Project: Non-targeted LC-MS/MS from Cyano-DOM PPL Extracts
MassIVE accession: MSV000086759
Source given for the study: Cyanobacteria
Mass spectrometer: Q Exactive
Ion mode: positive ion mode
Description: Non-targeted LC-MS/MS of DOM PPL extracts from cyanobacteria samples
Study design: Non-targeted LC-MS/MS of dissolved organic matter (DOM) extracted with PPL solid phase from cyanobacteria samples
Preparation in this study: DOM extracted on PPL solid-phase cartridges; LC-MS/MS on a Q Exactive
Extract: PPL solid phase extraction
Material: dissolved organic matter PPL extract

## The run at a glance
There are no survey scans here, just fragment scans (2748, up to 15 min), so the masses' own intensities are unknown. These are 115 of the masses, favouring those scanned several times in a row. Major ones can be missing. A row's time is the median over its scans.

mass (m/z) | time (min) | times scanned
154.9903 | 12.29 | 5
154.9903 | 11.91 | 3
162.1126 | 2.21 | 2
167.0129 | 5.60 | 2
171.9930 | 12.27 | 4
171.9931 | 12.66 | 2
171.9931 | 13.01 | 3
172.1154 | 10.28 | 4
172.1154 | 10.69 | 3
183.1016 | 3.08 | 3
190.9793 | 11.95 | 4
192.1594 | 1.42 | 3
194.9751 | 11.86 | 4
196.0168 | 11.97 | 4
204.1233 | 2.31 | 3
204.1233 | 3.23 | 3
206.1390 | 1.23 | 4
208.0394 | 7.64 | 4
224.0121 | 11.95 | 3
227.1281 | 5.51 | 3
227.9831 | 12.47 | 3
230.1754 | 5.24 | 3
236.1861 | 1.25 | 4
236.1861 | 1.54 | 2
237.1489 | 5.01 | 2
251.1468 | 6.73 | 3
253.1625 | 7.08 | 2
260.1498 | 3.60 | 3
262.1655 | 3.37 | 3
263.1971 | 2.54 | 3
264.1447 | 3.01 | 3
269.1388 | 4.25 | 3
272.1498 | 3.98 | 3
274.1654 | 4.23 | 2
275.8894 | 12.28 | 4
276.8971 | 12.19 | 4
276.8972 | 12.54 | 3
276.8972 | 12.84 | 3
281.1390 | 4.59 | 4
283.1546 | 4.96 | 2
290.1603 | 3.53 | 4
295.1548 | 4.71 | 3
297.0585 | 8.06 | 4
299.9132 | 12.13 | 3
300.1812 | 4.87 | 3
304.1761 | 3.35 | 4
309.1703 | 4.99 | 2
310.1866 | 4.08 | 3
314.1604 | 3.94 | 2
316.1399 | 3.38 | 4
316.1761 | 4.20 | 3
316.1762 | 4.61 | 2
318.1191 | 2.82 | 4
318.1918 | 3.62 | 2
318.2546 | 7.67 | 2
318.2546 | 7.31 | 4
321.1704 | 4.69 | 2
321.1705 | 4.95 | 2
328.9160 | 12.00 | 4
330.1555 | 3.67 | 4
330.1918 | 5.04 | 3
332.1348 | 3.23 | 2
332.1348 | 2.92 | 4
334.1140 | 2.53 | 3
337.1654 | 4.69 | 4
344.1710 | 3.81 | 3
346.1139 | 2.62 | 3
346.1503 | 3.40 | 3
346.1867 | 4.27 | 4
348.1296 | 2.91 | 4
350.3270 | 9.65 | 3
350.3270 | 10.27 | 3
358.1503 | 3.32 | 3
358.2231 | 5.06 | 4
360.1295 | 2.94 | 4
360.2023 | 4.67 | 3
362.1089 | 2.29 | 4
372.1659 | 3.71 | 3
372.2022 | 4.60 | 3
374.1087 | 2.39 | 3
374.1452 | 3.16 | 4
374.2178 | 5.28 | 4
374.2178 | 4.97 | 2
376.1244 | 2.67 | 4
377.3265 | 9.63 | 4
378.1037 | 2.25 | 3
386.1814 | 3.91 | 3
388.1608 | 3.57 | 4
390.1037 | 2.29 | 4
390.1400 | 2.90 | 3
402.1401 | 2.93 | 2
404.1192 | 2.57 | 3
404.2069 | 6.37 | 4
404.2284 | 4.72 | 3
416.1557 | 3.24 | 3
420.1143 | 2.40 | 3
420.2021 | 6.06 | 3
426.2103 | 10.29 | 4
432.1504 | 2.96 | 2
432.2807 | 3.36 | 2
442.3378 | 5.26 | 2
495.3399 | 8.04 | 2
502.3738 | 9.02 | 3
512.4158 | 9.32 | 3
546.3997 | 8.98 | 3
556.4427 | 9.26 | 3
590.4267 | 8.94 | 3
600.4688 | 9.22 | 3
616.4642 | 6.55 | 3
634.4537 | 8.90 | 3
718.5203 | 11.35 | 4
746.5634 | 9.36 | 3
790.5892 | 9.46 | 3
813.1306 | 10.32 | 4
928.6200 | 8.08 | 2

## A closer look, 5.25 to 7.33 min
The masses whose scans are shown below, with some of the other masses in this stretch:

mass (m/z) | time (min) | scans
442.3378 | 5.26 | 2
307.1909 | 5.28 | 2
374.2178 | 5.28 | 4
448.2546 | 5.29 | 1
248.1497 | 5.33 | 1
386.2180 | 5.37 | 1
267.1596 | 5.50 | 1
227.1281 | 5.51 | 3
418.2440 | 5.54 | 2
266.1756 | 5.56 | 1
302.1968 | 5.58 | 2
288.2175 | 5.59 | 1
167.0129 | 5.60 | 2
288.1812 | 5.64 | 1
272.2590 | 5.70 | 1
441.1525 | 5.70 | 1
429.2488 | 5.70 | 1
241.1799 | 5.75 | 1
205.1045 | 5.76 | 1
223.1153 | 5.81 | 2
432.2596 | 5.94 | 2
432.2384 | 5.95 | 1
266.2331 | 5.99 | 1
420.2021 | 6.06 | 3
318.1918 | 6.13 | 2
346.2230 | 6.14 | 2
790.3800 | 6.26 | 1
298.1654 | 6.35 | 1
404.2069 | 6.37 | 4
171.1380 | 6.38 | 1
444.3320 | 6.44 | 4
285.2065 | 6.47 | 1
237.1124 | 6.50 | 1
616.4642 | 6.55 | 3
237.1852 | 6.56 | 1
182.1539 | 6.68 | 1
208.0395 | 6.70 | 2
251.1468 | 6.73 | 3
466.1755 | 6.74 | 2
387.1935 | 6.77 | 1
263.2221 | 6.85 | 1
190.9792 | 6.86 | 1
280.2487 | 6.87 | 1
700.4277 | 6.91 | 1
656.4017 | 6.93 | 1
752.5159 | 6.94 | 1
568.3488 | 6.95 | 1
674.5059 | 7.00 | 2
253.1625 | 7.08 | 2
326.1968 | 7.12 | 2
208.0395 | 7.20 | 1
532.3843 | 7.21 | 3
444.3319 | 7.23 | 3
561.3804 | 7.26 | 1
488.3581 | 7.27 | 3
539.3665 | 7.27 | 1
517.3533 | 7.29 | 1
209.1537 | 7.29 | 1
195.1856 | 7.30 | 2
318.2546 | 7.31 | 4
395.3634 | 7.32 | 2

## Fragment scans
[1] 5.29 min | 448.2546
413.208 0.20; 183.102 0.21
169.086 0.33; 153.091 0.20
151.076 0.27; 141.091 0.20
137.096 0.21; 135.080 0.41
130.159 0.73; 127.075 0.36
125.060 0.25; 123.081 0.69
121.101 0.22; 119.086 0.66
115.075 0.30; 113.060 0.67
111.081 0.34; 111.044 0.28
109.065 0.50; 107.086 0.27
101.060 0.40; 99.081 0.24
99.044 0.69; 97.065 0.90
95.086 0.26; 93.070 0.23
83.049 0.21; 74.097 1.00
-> Best ion formula, uncertain: C21H38NO9+. Another ion of the same compound would help confirm this.
Peak assignments: 74.097: C4H12N+; 83.049: C5H7O+; 93.070: C7H9+; 95.086: C7H11+; 97.065: C6H9O+; 99.044: C5H7O2+; 99.081: C6H11O+; 101.060: C5H9O2+; 107.086: C8H11+; 109.065: C7H9O+; 111.044: C6H7O2+; 111.081: C7H11O+; 113.060: C6H9O2+; 115.075: C6H11O2+; 119.086: C9H11+; 121.101: C9H13+; 123.081: C8H11O+; 125.060: C7H9O2+; 127.075: C7H11O2+; 130.159: C8H20N+; 135.080: C9H11O+; 137.096: C9H13O+; 141.091: C8H13O2+; 151.076: C9H11O2+; 153.091: C9H13O2+; 169.086: C9H13O3+; 183.102: C10H15O3+

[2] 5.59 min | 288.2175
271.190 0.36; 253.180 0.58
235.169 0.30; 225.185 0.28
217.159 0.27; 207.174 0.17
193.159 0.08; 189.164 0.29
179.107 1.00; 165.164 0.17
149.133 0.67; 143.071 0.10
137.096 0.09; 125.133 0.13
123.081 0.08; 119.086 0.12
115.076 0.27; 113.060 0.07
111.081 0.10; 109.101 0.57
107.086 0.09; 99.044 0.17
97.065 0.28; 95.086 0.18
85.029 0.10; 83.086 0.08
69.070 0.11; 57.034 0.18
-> Likely formula C15H26O4 ([M+NH4]+, ion C15H30NO4+).
Peak assignments: 57.034: C3H5O+; 69.070: C5H9+; 83.086: C6H11+; 85.029: C4H5O2+; 95.086: C7H11+ loss of C8H19NO4; 97.065: C6H9O+ loss of C9H21NO3; 99.044: C5H7O2+ loss of C10H23NO2; 107.086: C8H11+; 109.101: C8H13+ loss of C7H17NO4; 111.081: C7H11O+ loss of C8H19NO3; 113.060: C6H9O2+ loss of C9H21NO2; 115.076: C6H11O2+ loss of C9H19NO2; 119.086: C9H11+; 123.081: C8H11O+; 125.133: C9H17+ loss of C6H13NO4; 137.096: C9H13O+; 143.071: C7H11O3+ loss of C8H19NO; 149.133: C11H17+; 165.164: C12H21+ loss of C3H9NO4; 189.164: C14H21+; 193.159: C13H21O+; 207.174: C14H23O+; 217.159: C15H21O+; 225.185: C14H25O2+ loss of CH5NO2; 235.169: C15H23O2+ loss of 2 H2O + NH3; 253.180: C15H25O3+ loss of H2O + NH3; 271.190: C15H27O4+ loss of NH3

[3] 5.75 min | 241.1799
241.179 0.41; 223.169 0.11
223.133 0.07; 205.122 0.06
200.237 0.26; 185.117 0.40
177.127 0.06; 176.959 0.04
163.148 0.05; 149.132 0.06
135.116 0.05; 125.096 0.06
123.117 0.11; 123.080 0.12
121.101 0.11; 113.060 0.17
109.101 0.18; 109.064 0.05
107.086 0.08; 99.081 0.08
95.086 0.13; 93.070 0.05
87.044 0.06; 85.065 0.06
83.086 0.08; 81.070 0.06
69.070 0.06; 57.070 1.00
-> Likely formula C14H24O3 ([M+H]+, ion C14H25O3+).
Peak assignments: 57.070: C4H9+ loss of C10H16O3; 69.070: C5H9+ loss of C9H16O3; 81.070: C6H9+ loss of C8H16O3; 83.086: C6H11+ loss of C8H14O3; 85.065: C5H9O+ loss of C9H16O2; 87.044: C4H7O2+ loss of C10H18O; 93.070: C7H9+ loss of C7H16O3; 95.086: C7H11+ loss of C7H14O3; 99.081: C6H11O+ loss of C8H14O2; 107.086: C8H11+ loss of C6H14O3; 109.064: C7H9O+ loss of C7H16O2; 109.101: C8H13+ loss of C6H12O3; 113.060: C6H9O2+ loss of C8H16O; 121.101: C9H13+ loss of C5H12O3; 123.080: C8H11O+ loss of C6H14O2; 123.117: C9H15+ loss of C5H10O3; 125.096: C8H13O+ loss of C6H12O2; 135.116: C10H15+ loss of C4H10O3; 149.132: C11H17+ loss of C3H8O3; 163.148: C12H19+ loss of C2H6O3; 177.127: C12H17O+; 185.117: C10H17O3+ loss of C4H8; 223.169: C14H23O2+ loss of H2O; 241.179: C14H25O3+ precursor

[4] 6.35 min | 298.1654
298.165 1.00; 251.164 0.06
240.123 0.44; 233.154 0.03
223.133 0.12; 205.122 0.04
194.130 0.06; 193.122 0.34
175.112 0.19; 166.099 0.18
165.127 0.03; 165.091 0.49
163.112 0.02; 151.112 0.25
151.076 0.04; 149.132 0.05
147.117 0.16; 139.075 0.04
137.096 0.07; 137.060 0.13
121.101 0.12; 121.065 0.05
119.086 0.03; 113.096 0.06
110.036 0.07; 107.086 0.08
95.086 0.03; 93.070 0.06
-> Likely formula C15H23NO5 ([M+H]+, ion C15H24NO5+).
Peak assignments: 93.070: C7H9+; 95.086: C7H11+; 107.086: C8H11+ loss of C7H13NO5; 110.036: C6H6O2+•; 113.096: C7H13O+ loss of C8H11NO4; 119.086: C9H11+ loss of C6H13NO5; 121.065: C8H9O+ loss of C7H15NO4; 121.101: C9H13+ loss of C6H11NO5; 137.060: C8H9O2+ loss of C7H15NO3; 137.096: C9H13O+ loss of C6H11NO4; 139.075: C8H11O2+ loss of C7H13NO3; 147.117: C11H15+ loss of C4H9NO5; 149.132: C11H17+ loss of C4H7NO5; 151.076: C9H11O2+ loss of C6H13NO3; 151.112: C10H15O+ loss of C5H9NO4; 163.112: C11H15O+ loss of C4H9NO4; 165.091: C10H13O2+ loss of C5H11NO3; 165.127: C11H17O+ loss of C4H7NO4; 166.099: C10H14O2+•; 175.112: C12H15O+ loss of C3H9NO4; 193.122: C12H17O2+ loss of C3H7NO3; 194.130: C12H18O2+•; 205.122: C13H17O2+ loss of C2H7NO3; 223.133: C13H19O3+ loss of C2H5NO2; 240.123: C12H18NO4+ loss of C3H6O; 298.165: C15H24NO5+ precursor

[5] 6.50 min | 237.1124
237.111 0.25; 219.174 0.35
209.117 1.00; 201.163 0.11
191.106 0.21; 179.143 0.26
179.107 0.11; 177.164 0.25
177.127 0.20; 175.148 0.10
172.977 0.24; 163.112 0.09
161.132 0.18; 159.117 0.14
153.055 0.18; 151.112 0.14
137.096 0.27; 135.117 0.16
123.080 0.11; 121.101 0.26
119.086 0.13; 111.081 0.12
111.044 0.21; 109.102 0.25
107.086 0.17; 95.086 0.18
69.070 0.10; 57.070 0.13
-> Composition C13H17O4+; not identified further. A better scan would help confirm this.
Peak assignments: 57.070: C4H9+ loss of C9H8O4; 69.070: C5H9+ loss of C8H8O4; 95.086: C7H11+ loss of C6H6O4; 107.086: C8H11+ loss of C5H6O4; 109.102: C8H13+ loss of C5H4O4; 111.044: C6H7O2+ loss of C7H10O2; 111.081: C7H11O+ loss of C6H6O3; 119.086: C9H11+ loss of C4H6O4; 121.101: C9H13+ loss of C4H4O4; 123.080: C8H11O+ loss of C5H6O3; 135.117: C10H15+ loss of C3H2O4; 137.096: C9H13O+ loss of C4H4O3; 151.112: C10H15O+ loss of C3H2O3; 153.055: C8H9O3+ loss of C5H8O; 159.117: C12H15+ loss of CH2O4; 163.112: C11H15O+ loss of C2H2O3; 179.107: C11H15O2+ loss of C2H2O2; 191.106: C12H15O2+ loss of CH2O2; 209.117: C12H17O3+ loss of CO; 237.111: C13H17O4+ precursor

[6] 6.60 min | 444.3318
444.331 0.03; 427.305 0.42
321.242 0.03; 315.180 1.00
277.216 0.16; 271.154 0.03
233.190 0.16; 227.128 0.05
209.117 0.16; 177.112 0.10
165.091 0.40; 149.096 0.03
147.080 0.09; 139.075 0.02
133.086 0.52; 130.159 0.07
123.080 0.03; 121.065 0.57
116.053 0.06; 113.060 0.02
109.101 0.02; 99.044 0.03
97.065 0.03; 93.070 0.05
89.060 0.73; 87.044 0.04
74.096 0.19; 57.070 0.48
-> Likely CC(C)(C)CC(C)(C)c1ccc(OCCOCCOCCOCCOCCO)cc1 (C24H42O6, [M+NH4]+).
Possible structures for C24H42O6 [M+NH4]+ (probability): CC(C)(C)CC(C)(C)c1ccc(OCCOCCOCCOCCOCCO)cc1 (77%); other (23%)
Peak assignments: 57.070: C4H9+ (*C(C)(C)C); 93.070: C7H9+; 121.065: C8H9O+; 147.080: C10H11O+; 165.091: C10H13O2+; 209.117: C12H17O3+; 227.128: C12H19O4+; 233.190: C16H25O+ (*CCOc1ccc(C(C)(C)CC(C)(C)C)cc1); 315.180: C16H27O6+ (*c1ccc(OCCOCCOCCOCCOCCO)cc1); 427.305: C24H43O6+ loss of NH3; 444.331: C24H46NO6+ precursor

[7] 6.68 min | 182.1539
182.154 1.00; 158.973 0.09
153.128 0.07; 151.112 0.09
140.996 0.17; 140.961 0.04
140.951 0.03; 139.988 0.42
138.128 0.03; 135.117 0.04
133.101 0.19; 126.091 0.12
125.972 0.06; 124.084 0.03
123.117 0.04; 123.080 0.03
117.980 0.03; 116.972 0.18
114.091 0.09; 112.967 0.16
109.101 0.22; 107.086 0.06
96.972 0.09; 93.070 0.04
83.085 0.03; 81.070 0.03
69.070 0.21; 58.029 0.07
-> Likely formula C11H19NO ([M+H]+, ion C11H20NO+).

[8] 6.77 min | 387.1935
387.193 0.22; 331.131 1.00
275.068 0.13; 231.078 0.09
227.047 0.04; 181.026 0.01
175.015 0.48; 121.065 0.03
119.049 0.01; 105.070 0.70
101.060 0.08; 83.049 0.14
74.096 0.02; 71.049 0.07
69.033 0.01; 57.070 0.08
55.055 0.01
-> Best ion formula, uncertain: C21H27N2O5+. A better scan would help confirm this.
Peak assignments: 57.070: C4H9+; 71.049: C4H7O+; 83.049: C5H7O+; 101.060: C5H9O2+; 105.070: C8H9+; 275.068: C13H11N2O5+ loss of C8H16; 331.131: C17H19N2O5+ loss of C4H8; 387.193: C21H27N2O5+ precursor

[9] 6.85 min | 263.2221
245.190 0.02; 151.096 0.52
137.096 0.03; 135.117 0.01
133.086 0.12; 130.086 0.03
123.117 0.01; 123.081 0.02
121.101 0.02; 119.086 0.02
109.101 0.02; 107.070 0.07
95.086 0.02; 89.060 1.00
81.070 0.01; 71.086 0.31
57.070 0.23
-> Tentatively 2-[2-(2-octoxyethoxy)ethoxy]ethanol, CCCCCCCCOCCOCCOCCO (C14H30O4, [M+H]+). Class: Organooxygen compounds.
Possible structures for C14H30O4 [M+H]+ (probability): 2-[2-(2-octoxyethoxy)ethoxy]ethanol, CCCCCCCCOCCOCCOCCO (70%); 2-[2-[2-(2-ethylhexoxy)ethoxy]ethoxy]ethanol, CCCCC(CC)COCCOCCOCCO (4%); other (26%)
Peak assignments: 57.070: C4H9+; 71.086: C5H11+ loss of C9H20O4; 107.070: C4H11O3+ loss of C10H20O; 151.096: C6H15O4+ loss of C8H16

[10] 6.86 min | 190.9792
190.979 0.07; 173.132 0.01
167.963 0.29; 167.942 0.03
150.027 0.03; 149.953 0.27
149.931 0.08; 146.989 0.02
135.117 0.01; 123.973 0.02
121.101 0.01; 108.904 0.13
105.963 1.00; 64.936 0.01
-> Reads as inorganic or metal-containing ion.

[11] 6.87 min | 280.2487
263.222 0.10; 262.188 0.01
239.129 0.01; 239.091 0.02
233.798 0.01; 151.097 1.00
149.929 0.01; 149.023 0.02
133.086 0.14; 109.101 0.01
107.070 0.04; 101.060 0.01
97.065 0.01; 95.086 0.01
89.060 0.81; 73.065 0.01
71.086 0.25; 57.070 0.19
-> Elutes with scan 9, and the two masses fit one molecule, C14H30O4, as [M+H]+ there and [M+NH4]+ here. Tentatively 2-[2-(2-octoxyethoxy)ethoxy]ethanol, CCCCCCCCOCCOCCOCCO (C14H30O4, [M+NH4]+).
Possible structures for C14H30O4 [M+NH4]+ (probability): 2-[2-(2-octoxyethoxy)ethoxy]ethanol, CCCCCCCCOCCOCCOCCO (58%); 2-[2-[2-(2-ethylhexoxy)ethoxy]ethoxy]ethanol, CCCCC(CC)COCCOCCOCCO (3%); other (39%)
Peak assignments: 57.070: C4H9+; 71.086: C5H11+; 107.070: C4H11O3+ loss of C10H23NO; 151.097: C6H15O4+ loss of C8H19N; 263.222: C14H31O4+ loss of NH3

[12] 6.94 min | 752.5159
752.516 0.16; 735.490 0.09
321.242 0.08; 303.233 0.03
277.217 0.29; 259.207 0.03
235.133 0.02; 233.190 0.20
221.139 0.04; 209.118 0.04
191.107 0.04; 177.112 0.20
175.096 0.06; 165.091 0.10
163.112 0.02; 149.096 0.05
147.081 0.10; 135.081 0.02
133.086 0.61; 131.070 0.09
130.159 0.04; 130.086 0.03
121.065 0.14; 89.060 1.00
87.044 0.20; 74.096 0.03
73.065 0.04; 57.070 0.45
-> Likely CC(C)(C)CC(C)(C)c1ccc(OCCOCCOCCOCCOCCOCCOCCOCCOCCOCCOCCOCCO)cc1 (C38H70O13, [M+NH4]+).
Possible structures for C38H70O13 [M+NH4]+ (probability): CC(C)(C)CC(C)(C)c1ccc(OCCOCCOCCOCCOCCOCCOCCOCCOCCOCCOCCOCCO)cc1 (74%); CCCCCCCCc1ccc(OCCOCCOCCOCCOCCOCCOCCOCCOCCOCCOCCOCCO)cc1 (4%); other (22%)
Peak assignments: 57.070: C4H9+ (*C(C)(C)C); 87.044: C4H7O2+; 89.060: C4H9O2+ (*CCOCCO); 121.065: C8H9O+; 131.070: C6H11O3+; 133.086: C6H13O3+ (*CCOCCOCCO); 147.081: C10H11O+; 149.096: C10H13O+; 165.091: C10H13O2+; 175.096: C8H15O4+; 177.112: C8H17O4+ (*CCOCCOCCOCCO); 221.139: C10H21O5+ (*CCOCCOCCOCCOCCO); 233.190: C16H25O+ (*CCOc1ccc(C(C)(C)CC(C)(C)C)cc1); 277.217: C18H29O2+ (*CCOCCOc1ccc(C(C)(C)CC(C)(C)C)cc1); 321.242: C20H33O3+ (*CCOCCOCCOc1ccc(C(C)(C)CC(C)(C)C)cc1); 735.490: C38H71O13+ loss of NH3; 752.516: C38H74NO13+ precursor

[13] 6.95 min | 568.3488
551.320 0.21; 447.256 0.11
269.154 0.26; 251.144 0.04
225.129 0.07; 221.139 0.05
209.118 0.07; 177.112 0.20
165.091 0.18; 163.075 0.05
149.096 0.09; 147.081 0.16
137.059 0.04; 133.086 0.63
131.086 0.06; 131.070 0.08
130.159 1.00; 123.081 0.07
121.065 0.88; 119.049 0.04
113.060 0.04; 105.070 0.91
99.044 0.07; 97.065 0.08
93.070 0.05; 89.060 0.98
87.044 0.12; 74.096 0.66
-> Best ion formula, uncertain: C30H50NO9+.
Peak assignments: 87.044: C4H7O2+; 89.060: C4H9O2+; 93.070: C7H9+; 97.065: C6H9O+; 99.044: C5H7O2+; 105.070: C8H9+; 121.065: C8H9O+; 123.081: C8H11O+; 131.070: C6H11O3+; 131.086: C10H11+; 133.086: C6H13O3+; 137.059: C8H9O2+; 147.081: C10H11O+; 149.096: C10H13O+; 163.075: C10H11O2+; 165.091: C10H13O2+; 177.112: C8H17O4+; 209.118: C12H17O3+; 221.139: C10H21O5+; 269.154: C18H21O2+; 551.320: C30H47O9+ loss of NH3

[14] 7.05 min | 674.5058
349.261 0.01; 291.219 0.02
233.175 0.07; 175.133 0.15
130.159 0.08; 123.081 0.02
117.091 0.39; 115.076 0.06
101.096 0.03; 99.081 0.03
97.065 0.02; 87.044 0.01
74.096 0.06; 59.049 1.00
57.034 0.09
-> Likely PPG (11), CC(O)COC(C)COC(C)COC(C)COC(C)COC(C)COC(C)COC(C)COC(C)COC(C)COC(C)CO (C33H68O12, [M+NH4]+). A better scan would help confirm this.
Possible structures for C33H68O12 [M+NH4]+ (probability): PPG (11), CC(O)COC(C)COC(C)COC(C)COC(C)COC(C)COC(C)COC(C)COC(C)COC(C)COC(C)CO (86%); other (14%)
Peak assignments: 57.034: C3H5O+; 59.049: C3H7O+; 115.076: C6H11O2+; 117.091: C6H13O2+; 175.133: C9H19O3+; 233.175: C12H25O4+

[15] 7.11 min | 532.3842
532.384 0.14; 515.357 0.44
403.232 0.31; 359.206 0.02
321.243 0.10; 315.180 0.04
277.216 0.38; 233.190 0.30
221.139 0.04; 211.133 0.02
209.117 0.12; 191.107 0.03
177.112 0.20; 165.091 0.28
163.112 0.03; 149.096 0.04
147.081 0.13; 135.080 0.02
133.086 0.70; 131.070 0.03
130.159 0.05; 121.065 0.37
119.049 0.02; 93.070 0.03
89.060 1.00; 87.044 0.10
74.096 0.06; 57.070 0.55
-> Tentatively CC(C)(C)CC(C)(C)c1ccc(OCCOCCOCCOCCOCCOCCOCCO)cc1 (C28H50O8, [M+NH4]+).
Possible structures for C28H50O8 [M+NH4]+ (probability): CC(C)(C)CC(C)(C)c1ccc(OCCOCCOCCOCCOCCOCCOCCO)cc1 (66%); other (34%)
Peak assignments: 57.070: C4H9+; 87.044: C4H7O2+; 121.065: C8H9O+; 147.081: C10H11O+; 165.091: C10H13O2+; 209.117: C12H17O3+; 233.190: C16H25O+; 277.216: C18H29O2+; 403.232: C20H35O8+ loss of C8H19N; 515.357: C28H51O8+ loss of NH3; 532.384: C28H54NO8+ precursor

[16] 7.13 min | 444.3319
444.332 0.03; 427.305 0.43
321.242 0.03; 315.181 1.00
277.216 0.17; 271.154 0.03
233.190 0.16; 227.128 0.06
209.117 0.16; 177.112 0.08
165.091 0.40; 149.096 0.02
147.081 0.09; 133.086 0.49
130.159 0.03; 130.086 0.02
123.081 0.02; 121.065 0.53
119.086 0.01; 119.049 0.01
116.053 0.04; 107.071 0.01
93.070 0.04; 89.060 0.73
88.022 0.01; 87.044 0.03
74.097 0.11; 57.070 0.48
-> Likely CC(C)(C)CC(C)(C)c1ccc(OCCOCCOCCOCCOCCO)cc1 (C24H42O6, [M+NH4]+).
Possible structures for C24H42O6 [M+NH4]+ (probability): CC(C)(C)CC(C)(C)c1ccc(OCCOCCOCCOCCOCCO)cc1 (77%); other (23%)
Peak assignments: 57.070: C4H9+ (*C(C)(C)C); 121.065: C8H9O+; 147.081: C10H11O+; 165.091: C10H13O2+; 209.117: C12H17O3+; 227.128: C12H19O4+; 233.190: C16H25O+ (*CCOc1ccc(C(C)(C)CC(C)(C)C)cc1); 315.181: C16H27O6+ (*c1ccc(OCCOCCOCCOCCOCCO)cc1); 427.305: C24H43O6+ loss of NH3; 444.332: C24H46NO6+ precursor

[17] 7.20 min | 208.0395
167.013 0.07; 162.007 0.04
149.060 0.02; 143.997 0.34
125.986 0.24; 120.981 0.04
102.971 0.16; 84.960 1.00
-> Likely calcium adduct ion: CaC7H10N3O2+.

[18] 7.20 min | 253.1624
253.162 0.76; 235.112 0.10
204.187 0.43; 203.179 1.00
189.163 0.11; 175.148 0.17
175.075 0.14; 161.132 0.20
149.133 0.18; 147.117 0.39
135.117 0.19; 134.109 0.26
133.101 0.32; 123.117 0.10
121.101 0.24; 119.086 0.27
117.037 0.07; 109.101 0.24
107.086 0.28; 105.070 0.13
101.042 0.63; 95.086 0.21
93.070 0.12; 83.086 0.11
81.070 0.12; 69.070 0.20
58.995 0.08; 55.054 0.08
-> Best ion formula, uncertain: C15H25OS+.
Peak assignments: 55.054: C4H7+ loss of C11H18OS; 58.995: C2H3S+ loss of C13H22O; 69.070: C5H9+ loss of C10H16OS; 81.070: C6H9+ loss of C9H16OS; 83.086: C6H11+ loss of C9H14OS; 93.070: C7H9+ loss of C8H16OS; 95.086: C7H11+ loss of C8H14OS; 101.042: C5H9S+ loss of C10H16O; 105.070: C8H9+ loss of C7H16OS; 107.086: C8H11+ loss of C7H14OS; 109.101: C8H13+ loss of C7H12OS; 117.037: C5H9OS+ loss of C10H16; 119.086: C9H11+ loss of C6H14OS; 121.101: C9H13+ loss of C6H12OS; 123.117: C9H15+ loss of C6H10OS; 133.101: C10H13+ loss of C5H12OS; 134.109: C10H14+•; 135.117: C10H15+ loss of C5H10OS; 147.117: C11H15+ loss of C4H10OS; 149.133: C11H17+ loss of C4H8OS; 161.132: C12H17+ loss of C3H8OS; 175.148: C13H19+ loss of C2H6OS; 189.163: C14H21+ loss of CH4OS; 203.179: C15H23+ loss of H2OS; 204.187: C15H24+•; 253.162: C15H25OS+ precursor

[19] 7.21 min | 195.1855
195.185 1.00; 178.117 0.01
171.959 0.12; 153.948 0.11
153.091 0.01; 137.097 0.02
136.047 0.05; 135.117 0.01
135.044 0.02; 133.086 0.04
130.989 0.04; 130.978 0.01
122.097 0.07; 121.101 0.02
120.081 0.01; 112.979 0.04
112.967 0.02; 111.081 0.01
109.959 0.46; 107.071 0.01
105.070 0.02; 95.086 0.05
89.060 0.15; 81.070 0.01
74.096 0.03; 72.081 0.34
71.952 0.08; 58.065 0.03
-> By mass alone: 122.097 C8H12N+, 95.086 C7H11+, 74.096 C4H12N+, 72.081 C4H10N+, 58.065 C3H8N+. No confident formula. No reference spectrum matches.

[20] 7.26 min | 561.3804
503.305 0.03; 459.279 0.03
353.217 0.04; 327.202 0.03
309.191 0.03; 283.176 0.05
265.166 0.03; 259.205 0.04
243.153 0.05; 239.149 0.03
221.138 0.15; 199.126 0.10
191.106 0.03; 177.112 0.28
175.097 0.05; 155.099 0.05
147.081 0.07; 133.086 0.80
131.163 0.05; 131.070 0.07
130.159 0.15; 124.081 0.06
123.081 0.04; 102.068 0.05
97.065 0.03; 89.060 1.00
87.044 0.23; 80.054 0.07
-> By mass alone: 130.159 C8H20N+, 89.060 C4H9O2+, 87.044 C4H7O2+. No confident formula. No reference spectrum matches.

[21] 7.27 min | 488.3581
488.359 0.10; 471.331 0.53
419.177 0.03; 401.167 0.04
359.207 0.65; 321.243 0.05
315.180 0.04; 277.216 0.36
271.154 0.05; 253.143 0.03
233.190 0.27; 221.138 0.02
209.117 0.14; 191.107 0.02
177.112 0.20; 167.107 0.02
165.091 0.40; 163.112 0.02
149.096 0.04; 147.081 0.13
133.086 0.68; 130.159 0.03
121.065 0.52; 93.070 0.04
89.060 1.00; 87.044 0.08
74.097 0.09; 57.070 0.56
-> Likely CC(C)(C)CC(C)(C)c1ccc(OCCOCCOCCOCCOCCOCCO)cc1 (C26H46O7, [M+NH4]+). Class: Benzene and substituted derivatives.
Possible structures for C26H46O7 [M+NH4]+ (probability): CC(C)(C)CC(C)(C)c1ccc(OCCOCCOCCOCCOCCOCCO)cc1 (78%); other (22%)
Peak assignments: 57.070: C4H9+ (*C(C)(C)C); 87.044: C4H7O2+; 121.065: C8H9O+; 147.081: C10H11O+; 165.091: C10H13O2+; 209.117: C12H17O3+; 233.190: C16H25O+ (*CCOc1ccc(C(C)(C)CC(C)(C)C)cc1); 271.154: C14H23O5+; 359.207: C18H31O7+ (*c1ccc(OCCOCCOCCOCCOCCOCCO)cc1); 471.331: C26H47O7+ loss of NH3; 488.359: C26H50NO7+ precursor

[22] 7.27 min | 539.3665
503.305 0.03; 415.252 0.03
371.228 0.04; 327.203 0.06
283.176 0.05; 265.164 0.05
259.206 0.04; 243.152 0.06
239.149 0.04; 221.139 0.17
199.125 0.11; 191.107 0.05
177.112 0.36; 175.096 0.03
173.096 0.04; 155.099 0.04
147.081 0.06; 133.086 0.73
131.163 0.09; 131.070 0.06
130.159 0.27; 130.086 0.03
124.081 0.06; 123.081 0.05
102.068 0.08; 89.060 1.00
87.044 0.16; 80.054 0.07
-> By mass alone: 130.159 C8H20N+, 89.060 C4H9O2+, 87.044 C4H7O2+. No confident formula. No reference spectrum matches.

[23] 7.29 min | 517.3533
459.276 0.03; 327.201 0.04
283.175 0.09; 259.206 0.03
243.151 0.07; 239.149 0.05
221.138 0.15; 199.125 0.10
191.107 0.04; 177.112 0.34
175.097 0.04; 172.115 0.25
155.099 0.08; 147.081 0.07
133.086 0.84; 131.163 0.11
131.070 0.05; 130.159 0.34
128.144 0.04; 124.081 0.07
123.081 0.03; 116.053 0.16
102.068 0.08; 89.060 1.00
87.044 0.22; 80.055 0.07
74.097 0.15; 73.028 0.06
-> Likely formula C31H48O6 ([M+H]+, ion C31H49O6+). A better scan would help confirm this.
Peak assignments: 73.028: C3H5O2+; 87.044: C4H7O2+; 131.070: C6H11O3+; 147.081: C10H11O+; 175.097: C8H15O4+; 191.107: C12H15O2+; 239.149: C10H23O6+

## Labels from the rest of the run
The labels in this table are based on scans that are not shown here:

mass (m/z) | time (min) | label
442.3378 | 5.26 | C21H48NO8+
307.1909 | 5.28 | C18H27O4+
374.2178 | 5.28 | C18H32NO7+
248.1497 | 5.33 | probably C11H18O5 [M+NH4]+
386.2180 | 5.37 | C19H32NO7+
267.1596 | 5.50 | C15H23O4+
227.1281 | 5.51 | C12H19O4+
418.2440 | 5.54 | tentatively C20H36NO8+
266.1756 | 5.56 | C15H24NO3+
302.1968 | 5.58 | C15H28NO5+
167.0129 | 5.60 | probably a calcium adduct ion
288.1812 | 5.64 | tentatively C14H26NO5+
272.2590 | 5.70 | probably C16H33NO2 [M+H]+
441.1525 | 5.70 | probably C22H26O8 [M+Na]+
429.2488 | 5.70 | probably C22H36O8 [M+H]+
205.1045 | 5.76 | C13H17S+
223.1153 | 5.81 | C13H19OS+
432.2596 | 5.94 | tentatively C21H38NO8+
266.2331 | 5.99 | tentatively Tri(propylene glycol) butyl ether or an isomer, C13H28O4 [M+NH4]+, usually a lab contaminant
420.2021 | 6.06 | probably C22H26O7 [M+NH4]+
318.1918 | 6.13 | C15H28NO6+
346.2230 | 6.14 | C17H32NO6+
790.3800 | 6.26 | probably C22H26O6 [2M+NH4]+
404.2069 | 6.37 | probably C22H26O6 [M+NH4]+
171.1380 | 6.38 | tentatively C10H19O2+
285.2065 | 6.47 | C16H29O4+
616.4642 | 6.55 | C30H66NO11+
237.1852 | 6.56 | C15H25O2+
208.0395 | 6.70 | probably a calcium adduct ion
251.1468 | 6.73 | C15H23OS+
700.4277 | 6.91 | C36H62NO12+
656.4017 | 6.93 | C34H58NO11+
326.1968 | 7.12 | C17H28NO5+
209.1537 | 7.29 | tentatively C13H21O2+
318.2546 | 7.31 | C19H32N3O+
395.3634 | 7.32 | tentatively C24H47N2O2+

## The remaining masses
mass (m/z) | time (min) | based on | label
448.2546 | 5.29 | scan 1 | tentatively C21H38NO9+
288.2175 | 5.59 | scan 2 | probably C15H26O4 [M+NH4]+
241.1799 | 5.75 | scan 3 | probably C14H24O3 [M+H]+
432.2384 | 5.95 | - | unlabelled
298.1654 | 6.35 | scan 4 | probably C15H23NO5 [M+H]+
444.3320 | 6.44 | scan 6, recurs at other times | likely CC(C)(C)CC(C)(C)c1ccc(OCCOCCOCCOCCOCCO)cc1, C24H42O6 [M+NH4]+, usually a lab contaminant (perhaps background, or a peak's tail)
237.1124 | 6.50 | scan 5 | probably C13H17O4+
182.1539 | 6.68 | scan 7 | probably C11H19NO [M+H]+
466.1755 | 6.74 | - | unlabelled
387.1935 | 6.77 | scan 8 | tentatively C21H27N2O5+
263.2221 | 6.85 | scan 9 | tentatively 2-[2-(2-octoxyethoxy)ethoxy]ethanol, C14H30O4 [M+H]+, usually a lab contaminant
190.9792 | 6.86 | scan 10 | probably an inorganic or metal-containing ion
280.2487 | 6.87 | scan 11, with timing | probably [M+NH4]+ of the molecule that gives 263.2221 (tentatively 2-[2-(2-octoxyethoxy)ethoxy]ethanol), usually a lab contaminant
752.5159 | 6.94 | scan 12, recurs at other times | likely CC(C)(C)CC(C)(C)c1ccc(OCCOCCOCCOCCOCCOCCOCCOCCOCCOCCOCCOCCO)cc1, C38H70O13 [M+NH4]+, usually a lab contaminant (perhaps background, or a peak's tail)
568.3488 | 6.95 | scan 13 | tentatively C30H50NO9+
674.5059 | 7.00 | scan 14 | likely PPG (11), C33H68O12 [M+NH4]+, usually a lab contaminant
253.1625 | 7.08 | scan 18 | tentatively C15H25OS+
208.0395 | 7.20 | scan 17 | probably a calcium adduct ion
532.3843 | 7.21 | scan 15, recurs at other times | tentatively CC(C)(C)CC(C)(C)c1ccc(OCCOCCOCCOCCOCCOCCOCCO)cc1, C28H50O8 [M+NH4]+, usually a lab contaminant (perhaps background, or a peak's tail)
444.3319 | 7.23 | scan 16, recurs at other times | likely CC(C)(C)CC(C)(C)c1ccc(OCCOCCOCCOCCOCCO)cc1, C24H42O6 [M+NH4]+, usually a lab contaminant (perhaps background, or a peak's tail)
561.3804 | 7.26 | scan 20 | unlabelled
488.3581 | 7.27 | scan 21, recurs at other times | likely CC(C)(C)CC(C)(C)c1ccc(OCCOCCOCCOCCOCCOCCO)cc1, C26H46O7 [M+NH4]+, usually a lab contaminant (perhaps background, or a peak's tail)
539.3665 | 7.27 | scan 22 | unlabelled
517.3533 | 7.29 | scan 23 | probably C31H48O6 [M+H]+
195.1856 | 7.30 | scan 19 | unlabelled

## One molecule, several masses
- At 6.85 min, 2 masses probably come from one molecule, tentatively 2-[2-(2-octoxyethoxy)ethoxy]ethanol (C14H30O4), usually a lab contaminant: 263.2221 [M+H]+ and 280.2487 [M+NH4]+.